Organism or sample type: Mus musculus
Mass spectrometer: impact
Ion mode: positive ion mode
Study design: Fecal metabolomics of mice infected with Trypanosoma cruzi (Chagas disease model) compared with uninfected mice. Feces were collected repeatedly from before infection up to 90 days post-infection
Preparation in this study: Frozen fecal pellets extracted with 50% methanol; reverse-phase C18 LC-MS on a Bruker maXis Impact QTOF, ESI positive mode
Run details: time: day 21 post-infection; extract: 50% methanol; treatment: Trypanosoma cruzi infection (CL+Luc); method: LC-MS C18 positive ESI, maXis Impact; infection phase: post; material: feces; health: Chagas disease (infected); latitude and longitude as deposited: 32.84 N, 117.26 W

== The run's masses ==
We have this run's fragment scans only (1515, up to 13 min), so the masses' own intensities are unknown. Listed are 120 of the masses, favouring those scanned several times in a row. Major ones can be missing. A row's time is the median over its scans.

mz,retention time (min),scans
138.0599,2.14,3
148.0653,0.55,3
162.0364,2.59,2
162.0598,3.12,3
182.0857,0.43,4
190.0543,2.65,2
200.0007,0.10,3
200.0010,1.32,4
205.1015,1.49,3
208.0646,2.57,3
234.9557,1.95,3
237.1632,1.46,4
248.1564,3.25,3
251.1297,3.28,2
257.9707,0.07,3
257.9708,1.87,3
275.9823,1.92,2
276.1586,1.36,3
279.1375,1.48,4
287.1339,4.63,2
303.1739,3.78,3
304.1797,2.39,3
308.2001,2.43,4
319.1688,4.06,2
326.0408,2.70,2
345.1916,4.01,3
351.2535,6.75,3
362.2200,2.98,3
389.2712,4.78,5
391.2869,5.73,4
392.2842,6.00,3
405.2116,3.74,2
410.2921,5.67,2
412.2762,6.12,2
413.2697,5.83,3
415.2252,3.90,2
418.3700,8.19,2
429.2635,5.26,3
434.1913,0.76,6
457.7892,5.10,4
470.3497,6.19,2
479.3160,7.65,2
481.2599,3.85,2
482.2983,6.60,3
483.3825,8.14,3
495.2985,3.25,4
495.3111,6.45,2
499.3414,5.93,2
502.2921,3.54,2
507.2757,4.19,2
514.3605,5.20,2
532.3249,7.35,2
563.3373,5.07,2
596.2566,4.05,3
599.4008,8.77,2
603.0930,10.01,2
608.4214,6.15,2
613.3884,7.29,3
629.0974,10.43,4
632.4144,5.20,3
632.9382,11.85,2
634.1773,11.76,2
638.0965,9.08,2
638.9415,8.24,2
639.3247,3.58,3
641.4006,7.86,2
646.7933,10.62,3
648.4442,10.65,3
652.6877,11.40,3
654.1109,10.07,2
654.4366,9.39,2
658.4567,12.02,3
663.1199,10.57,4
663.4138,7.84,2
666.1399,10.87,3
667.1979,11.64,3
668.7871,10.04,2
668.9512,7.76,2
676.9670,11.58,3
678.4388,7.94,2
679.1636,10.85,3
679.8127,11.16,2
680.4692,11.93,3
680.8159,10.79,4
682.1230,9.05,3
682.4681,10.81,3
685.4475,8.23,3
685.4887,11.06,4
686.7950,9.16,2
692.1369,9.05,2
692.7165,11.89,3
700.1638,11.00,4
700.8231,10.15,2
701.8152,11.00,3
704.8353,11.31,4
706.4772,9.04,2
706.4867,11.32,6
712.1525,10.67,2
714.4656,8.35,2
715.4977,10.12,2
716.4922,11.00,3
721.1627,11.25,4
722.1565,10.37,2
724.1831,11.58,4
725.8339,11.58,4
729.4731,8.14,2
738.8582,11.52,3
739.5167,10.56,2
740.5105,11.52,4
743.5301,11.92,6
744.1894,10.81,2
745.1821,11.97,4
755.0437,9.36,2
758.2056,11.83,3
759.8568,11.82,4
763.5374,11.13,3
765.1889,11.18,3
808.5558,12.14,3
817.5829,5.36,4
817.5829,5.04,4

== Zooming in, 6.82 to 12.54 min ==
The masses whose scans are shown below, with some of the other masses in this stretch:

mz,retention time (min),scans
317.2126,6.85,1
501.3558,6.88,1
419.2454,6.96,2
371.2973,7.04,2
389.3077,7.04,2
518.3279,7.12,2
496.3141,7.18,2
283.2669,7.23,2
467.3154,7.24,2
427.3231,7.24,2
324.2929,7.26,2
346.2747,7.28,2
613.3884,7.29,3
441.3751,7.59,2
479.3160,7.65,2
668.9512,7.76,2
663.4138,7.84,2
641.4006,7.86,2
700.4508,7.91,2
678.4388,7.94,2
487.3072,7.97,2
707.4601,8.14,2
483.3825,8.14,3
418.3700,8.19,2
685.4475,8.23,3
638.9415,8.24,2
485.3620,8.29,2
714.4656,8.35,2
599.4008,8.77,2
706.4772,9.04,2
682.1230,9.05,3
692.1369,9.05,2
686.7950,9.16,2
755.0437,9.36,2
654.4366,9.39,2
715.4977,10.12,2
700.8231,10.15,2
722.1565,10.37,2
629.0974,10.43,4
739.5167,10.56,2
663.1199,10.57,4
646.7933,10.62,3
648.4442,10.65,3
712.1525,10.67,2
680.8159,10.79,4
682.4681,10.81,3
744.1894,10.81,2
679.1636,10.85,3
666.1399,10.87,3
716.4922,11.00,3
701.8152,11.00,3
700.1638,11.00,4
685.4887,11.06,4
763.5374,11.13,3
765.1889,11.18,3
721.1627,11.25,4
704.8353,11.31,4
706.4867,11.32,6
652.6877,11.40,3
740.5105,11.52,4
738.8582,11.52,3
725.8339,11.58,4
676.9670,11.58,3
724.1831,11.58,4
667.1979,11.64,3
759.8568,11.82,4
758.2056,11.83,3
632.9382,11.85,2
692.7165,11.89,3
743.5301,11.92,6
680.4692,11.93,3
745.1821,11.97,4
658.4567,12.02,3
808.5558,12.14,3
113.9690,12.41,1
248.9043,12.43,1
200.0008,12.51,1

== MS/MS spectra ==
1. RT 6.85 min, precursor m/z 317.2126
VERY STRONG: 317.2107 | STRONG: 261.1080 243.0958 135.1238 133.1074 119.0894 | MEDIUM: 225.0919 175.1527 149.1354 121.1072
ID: Composition C20H29O3+; not identified further. This scan alone may not settle the call. Much of the strong signal is not assigned to this ion.

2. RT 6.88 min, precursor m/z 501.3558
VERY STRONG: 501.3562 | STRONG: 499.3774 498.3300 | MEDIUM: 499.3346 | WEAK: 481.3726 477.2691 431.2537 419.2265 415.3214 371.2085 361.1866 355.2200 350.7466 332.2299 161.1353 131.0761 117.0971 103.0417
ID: Best ion formula, uncertain: C29H50NaO5+. Another ion of the same compound would help confirm this.

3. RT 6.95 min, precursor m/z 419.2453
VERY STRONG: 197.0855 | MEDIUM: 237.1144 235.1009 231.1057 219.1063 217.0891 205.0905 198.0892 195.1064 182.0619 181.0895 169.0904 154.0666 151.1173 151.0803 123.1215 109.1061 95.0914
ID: Best ion formula, uncertain: C24H35O6+. This scan alone may not settle the call. Much of the strong signal is not assigned to this ion.

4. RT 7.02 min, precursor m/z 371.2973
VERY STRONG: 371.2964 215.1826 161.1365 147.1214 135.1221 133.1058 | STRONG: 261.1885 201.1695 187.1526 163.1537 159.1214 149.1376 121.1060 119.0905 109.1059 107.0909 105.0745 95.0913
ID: Best ion formula, uncertain: C25H39O2+. This scan alone may not settle the call. Much of the strong signal is not assigned to this ion.

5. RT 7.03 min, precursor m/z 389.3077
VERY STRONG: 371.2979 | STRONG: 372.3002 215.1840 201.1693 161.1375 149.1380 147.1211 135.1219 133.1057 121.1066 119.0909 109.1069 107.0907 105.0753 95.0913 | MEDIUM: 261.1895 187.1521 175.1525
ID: Composition C25H41O3+; not identified further. This scan alone may not settle the call. Much of the strong signal is not assigned to this ion.

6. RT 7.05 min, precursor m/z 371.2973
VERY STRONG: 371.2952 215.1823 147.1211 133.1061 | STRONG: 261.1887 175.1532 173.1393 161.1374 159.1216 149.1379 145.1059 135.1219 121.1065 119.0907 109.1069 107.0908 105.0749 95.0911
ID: Best ion formula, uncertain: C25H39O2+. This scan alone may not settle the call. Much of the strong signal is not assigned to this ion.

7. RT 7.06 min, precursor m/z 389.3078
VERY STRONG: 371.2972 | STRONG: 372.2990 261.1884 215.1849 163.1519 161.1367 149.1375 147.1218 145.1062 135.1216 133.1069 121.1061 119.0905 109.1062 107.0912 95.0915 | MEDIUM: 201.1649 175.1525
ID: Composition C25H41O3+; not identified further. This scan alone may not settle the call. Much of the strong signal is not assigned to this ion.

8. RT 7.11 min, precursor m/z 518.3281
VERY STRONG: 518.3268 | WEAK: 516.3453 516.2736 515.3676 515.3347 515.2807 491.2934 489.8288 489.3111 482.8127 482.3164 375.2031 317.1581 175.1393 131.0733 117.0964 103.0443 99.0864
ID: Best ion formula, uncertain: C26H49NO7P+. This scan alone may not settle the call.

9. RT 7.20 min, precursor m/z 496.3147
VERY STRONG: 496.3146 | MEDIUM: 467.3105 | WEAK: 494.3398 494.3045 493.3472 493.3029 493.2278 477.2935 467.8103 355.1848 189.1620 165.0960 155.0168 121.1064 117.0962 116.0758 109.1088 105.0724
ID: Best ion formula, uncertain: C24H48O8P+. The selected precursor is its M+1 isotope peak.

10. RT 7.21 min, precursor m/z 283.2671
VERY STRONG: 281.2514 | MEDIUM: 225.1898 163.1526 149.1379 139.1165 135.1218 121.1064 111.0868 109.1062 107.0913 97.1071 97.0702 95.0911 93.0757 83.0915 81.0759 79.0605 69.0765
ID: Best ion formula, uncertain: C18H35O2+. Much of the strong signal is not assigned to this ion.

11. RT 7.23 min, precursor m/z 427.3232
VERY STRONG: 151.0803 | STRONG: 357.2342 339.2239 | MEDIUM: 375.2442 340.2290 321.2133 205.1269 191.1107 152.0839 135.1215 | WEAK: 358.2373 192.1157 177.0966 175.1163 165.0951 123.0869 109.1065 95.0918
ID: Ion C28H43O3+, likely [M+H]+ of C28H42O3; structure open. Much of the strong signal is not assigned to this ion.

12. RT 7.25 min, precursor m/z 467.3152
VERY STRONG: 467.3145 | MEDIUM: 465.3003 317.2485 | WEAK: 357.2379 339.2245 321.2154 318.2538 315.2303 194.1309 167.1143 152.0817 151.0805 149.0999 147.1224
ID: Best ion formula, uncertain: C28H44NaO4+. This scan alone may not settle the call.

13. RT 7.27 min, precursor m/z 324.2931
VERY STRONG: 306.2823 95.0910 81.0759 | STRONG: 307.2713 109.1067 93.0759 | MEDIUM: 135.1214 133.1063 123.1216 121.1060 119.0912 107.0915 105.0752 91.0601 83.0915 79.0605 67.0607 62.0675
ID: Composition C20H38NO2+; not identified further. This scan alone may not settle the call. Much of the strong signal is not assigned to this ion.

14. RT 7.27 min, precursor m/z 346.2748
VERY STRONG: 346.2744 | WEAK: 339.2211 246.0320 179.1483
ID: Best ion formula, uncertain: C22H36NO2+. This scan alone may not settle the call.

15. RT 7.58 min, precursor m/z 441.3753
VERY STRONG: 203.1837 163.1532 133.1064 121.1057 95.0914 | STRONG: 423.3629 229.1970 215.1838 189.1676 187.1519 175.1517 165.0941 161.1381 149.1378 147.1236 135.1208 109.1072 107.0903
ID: Composition C30H49O2+; not identified further. This scan alone may not settle the call. Much of the strong signal is not assigned to this ion.

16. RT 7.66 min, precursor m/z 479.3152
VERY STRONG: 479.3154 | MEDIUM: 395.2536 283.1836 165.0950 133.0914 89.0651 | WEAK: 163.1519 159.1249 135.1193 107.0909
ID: Best ion formula, uncertain: C29H44NaO4+. This scan alone may not settle the call.

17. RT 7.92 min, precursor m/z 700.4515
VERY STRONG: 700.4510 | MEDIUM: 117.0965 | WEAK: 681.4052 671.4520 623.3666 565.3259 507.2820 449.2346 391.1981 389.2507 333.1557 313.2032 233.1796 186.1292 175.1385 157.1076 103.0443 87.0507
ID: No confident match or formula.

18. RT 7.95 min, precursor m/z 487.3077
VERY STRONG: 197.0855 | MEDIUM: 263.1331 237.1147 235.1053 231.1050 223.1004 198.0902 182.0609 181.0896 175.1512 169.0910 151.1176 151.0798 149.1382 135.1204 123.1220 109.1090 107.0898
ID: Best ion formula, uncertain: C29H43O6+. This scan alone may not settle the call. Much of the strong signal is not assigned to this ion.

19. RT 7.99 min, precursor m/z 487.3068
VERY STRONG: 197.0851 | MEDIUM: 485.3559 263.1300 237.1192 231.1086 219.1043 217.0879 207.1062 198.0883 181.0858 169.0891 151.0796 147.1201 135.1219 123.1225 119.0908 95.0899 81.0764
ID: Best ion formula, uncertain: C29H43O6+. This scan alone may not settle the call. Much of the strong signal is not assigned to this ion.

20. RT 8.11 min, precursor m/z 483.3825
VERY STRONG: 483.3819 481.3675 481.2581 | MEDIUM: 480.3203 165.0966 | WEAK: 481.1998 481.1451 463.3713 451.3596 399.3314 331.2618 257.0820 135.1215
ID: Best ion formula, uncertain: C30H52NaO3+. This scan alone may not settle the call.

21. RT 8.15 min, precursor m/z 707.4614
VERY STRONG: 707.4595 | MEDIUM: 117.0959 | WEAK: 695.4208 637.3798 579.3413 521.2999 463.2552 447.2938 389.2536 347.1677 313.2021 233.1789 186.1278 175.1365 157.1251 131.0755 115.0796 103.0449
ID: Best ion formula, uncertain: C34H68NaO13+. This scan alone may not settle the call.

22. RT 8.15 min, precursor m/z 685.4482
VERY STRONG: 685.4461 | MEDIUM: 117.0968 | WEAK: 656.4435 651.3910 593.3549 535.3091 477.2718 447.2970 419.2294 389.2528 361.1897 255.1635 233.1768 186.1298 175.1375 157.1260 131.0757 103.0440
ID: No annotation.

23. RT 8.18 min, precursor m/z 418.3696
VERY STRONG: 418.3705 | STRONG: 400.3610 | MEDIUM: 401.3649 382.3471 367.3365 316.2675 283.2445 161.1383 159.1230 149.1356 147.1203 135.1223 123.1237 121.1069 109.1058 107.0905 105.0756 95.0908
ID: Composition C27H48NO2+; not identified further.

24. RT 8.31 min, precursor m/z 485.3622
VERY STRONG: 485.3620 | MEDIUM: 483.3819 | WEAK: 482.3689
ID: Composition C29H50NaO4+; not identified further. Another ion of the same compound would help confirm this.

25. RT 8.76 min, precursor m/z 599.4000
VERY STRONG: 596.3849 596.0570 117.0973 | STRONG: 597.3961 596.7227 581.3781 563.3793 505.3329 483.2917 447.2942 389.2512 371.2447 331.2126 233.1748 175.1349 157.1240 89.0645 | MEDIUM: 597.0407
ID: Precursor loses 2 H2O to 563.3793. Small ions: 157.1240 C9H17O2+.

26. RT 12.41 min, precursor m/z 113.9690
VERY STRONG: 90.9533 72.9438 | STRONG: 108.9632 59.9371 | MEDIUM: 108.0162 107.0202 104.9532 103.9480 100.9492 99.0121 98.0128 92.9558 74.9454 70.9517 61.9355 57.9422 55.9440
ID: Reads as inorganic or metal-containing ion.

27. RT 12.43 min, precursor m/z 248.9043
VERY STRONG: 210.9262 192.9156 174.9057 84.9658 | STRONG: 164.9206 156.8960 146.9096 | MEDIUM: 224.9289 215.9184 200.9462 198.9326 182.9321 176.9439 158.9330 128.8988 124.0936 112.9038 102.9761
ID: Reads as inorganic or metal-containing ion.

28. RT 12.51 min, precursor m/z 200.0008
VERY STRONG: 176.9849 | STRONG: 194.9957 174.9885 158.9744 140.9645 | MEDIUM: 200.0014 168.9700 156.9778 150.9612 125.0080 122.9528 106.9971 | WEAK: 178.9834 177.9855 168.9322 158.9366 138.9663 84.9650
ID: Reads as inorganic or metal-containing ion.

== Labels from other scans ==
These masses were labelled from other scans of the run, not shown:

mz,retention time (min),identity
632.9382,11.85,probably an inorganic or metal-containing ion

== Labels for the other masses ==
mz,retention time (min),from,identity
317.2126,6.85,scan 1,probably C20H29O3+ (the spectrum may be mixed)
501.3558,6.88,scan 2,tentatively C29H50NaO5+
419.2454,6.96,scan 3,tentatively C24H35O6+ (the spectrum may be mixed)
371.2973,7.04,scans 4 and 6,tentatively C25H39O2+ (the spectrum may be mixed)
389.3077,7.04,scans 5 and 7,probably C25H41O3+ (the spectrum may be mixed)
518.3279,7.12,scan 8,"tentatively C26H49NO7P+, in a PEG-type series, so probably a contaminant"
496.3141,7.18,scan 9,"perhaps an isotope peak of C24H48O8P+, in a PEG-type series, so probably a contaminant"
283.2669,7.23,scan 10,tentatively C18H35O2+ (the spectrum may be mixed)
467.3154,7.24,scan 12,tentatively C28H44NaO4+
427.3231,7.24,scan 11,probably C28H42O3 [M+H]+ (the spectrum may be mixed)
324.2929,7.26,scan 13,probably C20H38NO2+ (the spectrum may be mixed)
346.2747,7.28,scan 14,tentatively C22H36NO2+
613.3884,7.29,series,"probably a PEG-type polymer or detergent, in a series 44.026 Da apart in neutral mass"
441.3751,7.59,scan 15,probably C30H49O2+ (the spectrum may be mixed)
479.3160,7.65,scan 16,tentatively C29H44NaO4+
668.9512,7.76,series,"probably a PEG-type polymer or detergent, in a series 44.026 Da apart in neutral mass"
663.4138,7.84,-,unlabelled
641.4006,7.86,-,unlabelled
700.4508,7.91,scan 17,unlabelled
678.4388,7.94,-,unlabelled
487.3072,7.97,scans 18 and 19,tentatively C29H43O6+ (the spectrum may be mixed)
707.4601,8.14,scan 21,"tentatively C34H68NaO13+, in a PEG-type series, so probably a contaminant"
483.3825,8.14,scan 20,tentatively C30H52NaO3+
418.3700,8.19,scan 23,probably C27H48NO2+
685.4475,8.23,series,"probably a PEG-type polymer or detergent, in a series 44.026 Da apart in neutral mass"
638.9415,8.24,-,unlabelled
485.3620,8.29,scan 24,probably C29H50NaO4+
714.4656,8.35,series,"probably a PEG-type polymer or detergent, in a series 44.026 Da apart in neutral mass"
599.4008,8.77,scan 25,unlabelled
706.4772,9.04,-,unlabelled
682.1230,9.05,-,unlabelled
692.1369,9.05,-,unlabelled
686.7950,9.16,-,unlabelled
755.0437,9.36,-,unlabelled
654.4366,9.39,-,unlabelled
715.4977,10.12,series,"probably a PEG-type polymer or detergent, in a series 44.026 Da apart in neutral mass"
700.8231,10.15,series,"probably a PEG-type polymer or detergent, in a series 44.026 Da apart in neutral mass"
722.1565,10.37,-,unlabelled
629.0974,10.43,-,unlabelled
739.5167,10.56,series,"probably a PEG-type polymer or detergent, in a series 44.026 Da apart in neutral mass"
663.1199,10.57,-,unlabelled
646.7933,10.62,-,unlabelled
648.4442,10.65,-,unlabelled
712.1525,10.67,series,"probably a PEG-type polymer or detergent, in a series 44.026 Da apart in neutral mass"
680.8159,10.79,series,"probably a PEG-type polymer or detergent, in a series 44.026 Da apart in neutral mass"
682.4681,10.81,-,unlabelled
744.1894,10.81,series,"probably a PEG-type polymer or detergent, in a series 44.026 Da apart in neutral mass"
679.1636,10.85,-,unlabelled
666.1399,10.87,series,"probably a PEG-type polymer or detergent, in a series 44.026 Da apart in neutral mass"
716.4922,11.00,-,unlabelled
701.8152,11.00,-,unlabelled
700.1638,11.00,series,"probably a PEG-type polymer or detergent, in a series 44.026 Da apart in neutral mass"
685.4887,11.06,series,"probably a PEG-type polymer or detergent, in a series 44.026 Da apart in neutral mass"
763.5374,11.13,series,"probably a PEG-type polymer or detergent, in a series 44.026 Da apart in neutral mass"
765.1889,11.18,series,"probably a PEG-type polymer or detergent, in a series 44.026 Da apart in neutral mass"
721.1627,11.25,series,"probably a PEG-type polymer or detergent, in a series 44.026 Da apart in neutral mass"
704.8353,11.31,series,"probably a PEG-type polymer or detergent, in a series 44.026 Da apart in neutral mass"
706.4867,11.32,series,"probably a PEG-type polymer or detergent, in a series 44.026 Da apart in neutral mass"
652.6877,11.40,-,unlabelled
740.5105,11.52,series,"probably a PEG-type polymer or detergent, in a series 44.026 Da apart in neutral mass"
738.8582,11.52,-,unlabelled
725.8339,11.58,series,"probably a PEG-type polymer or detergent, in a series 44.026 Da apart in neutral mass"
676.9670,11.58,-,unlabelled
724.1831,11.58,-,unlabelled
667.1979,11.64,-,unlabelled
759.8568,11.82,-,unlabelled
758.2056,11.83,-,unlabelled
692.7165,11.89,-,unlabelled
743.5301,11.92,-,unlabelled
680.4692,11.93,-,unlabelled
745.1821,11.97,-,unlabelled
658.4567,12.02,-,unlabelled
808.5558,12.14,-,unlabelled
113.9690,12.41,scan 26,probably an inorganic or metal-containing ion
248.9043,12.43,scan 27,probably an inorganic or metal-containing ion
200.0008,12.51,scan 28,probably an inorganic or metal-containing ion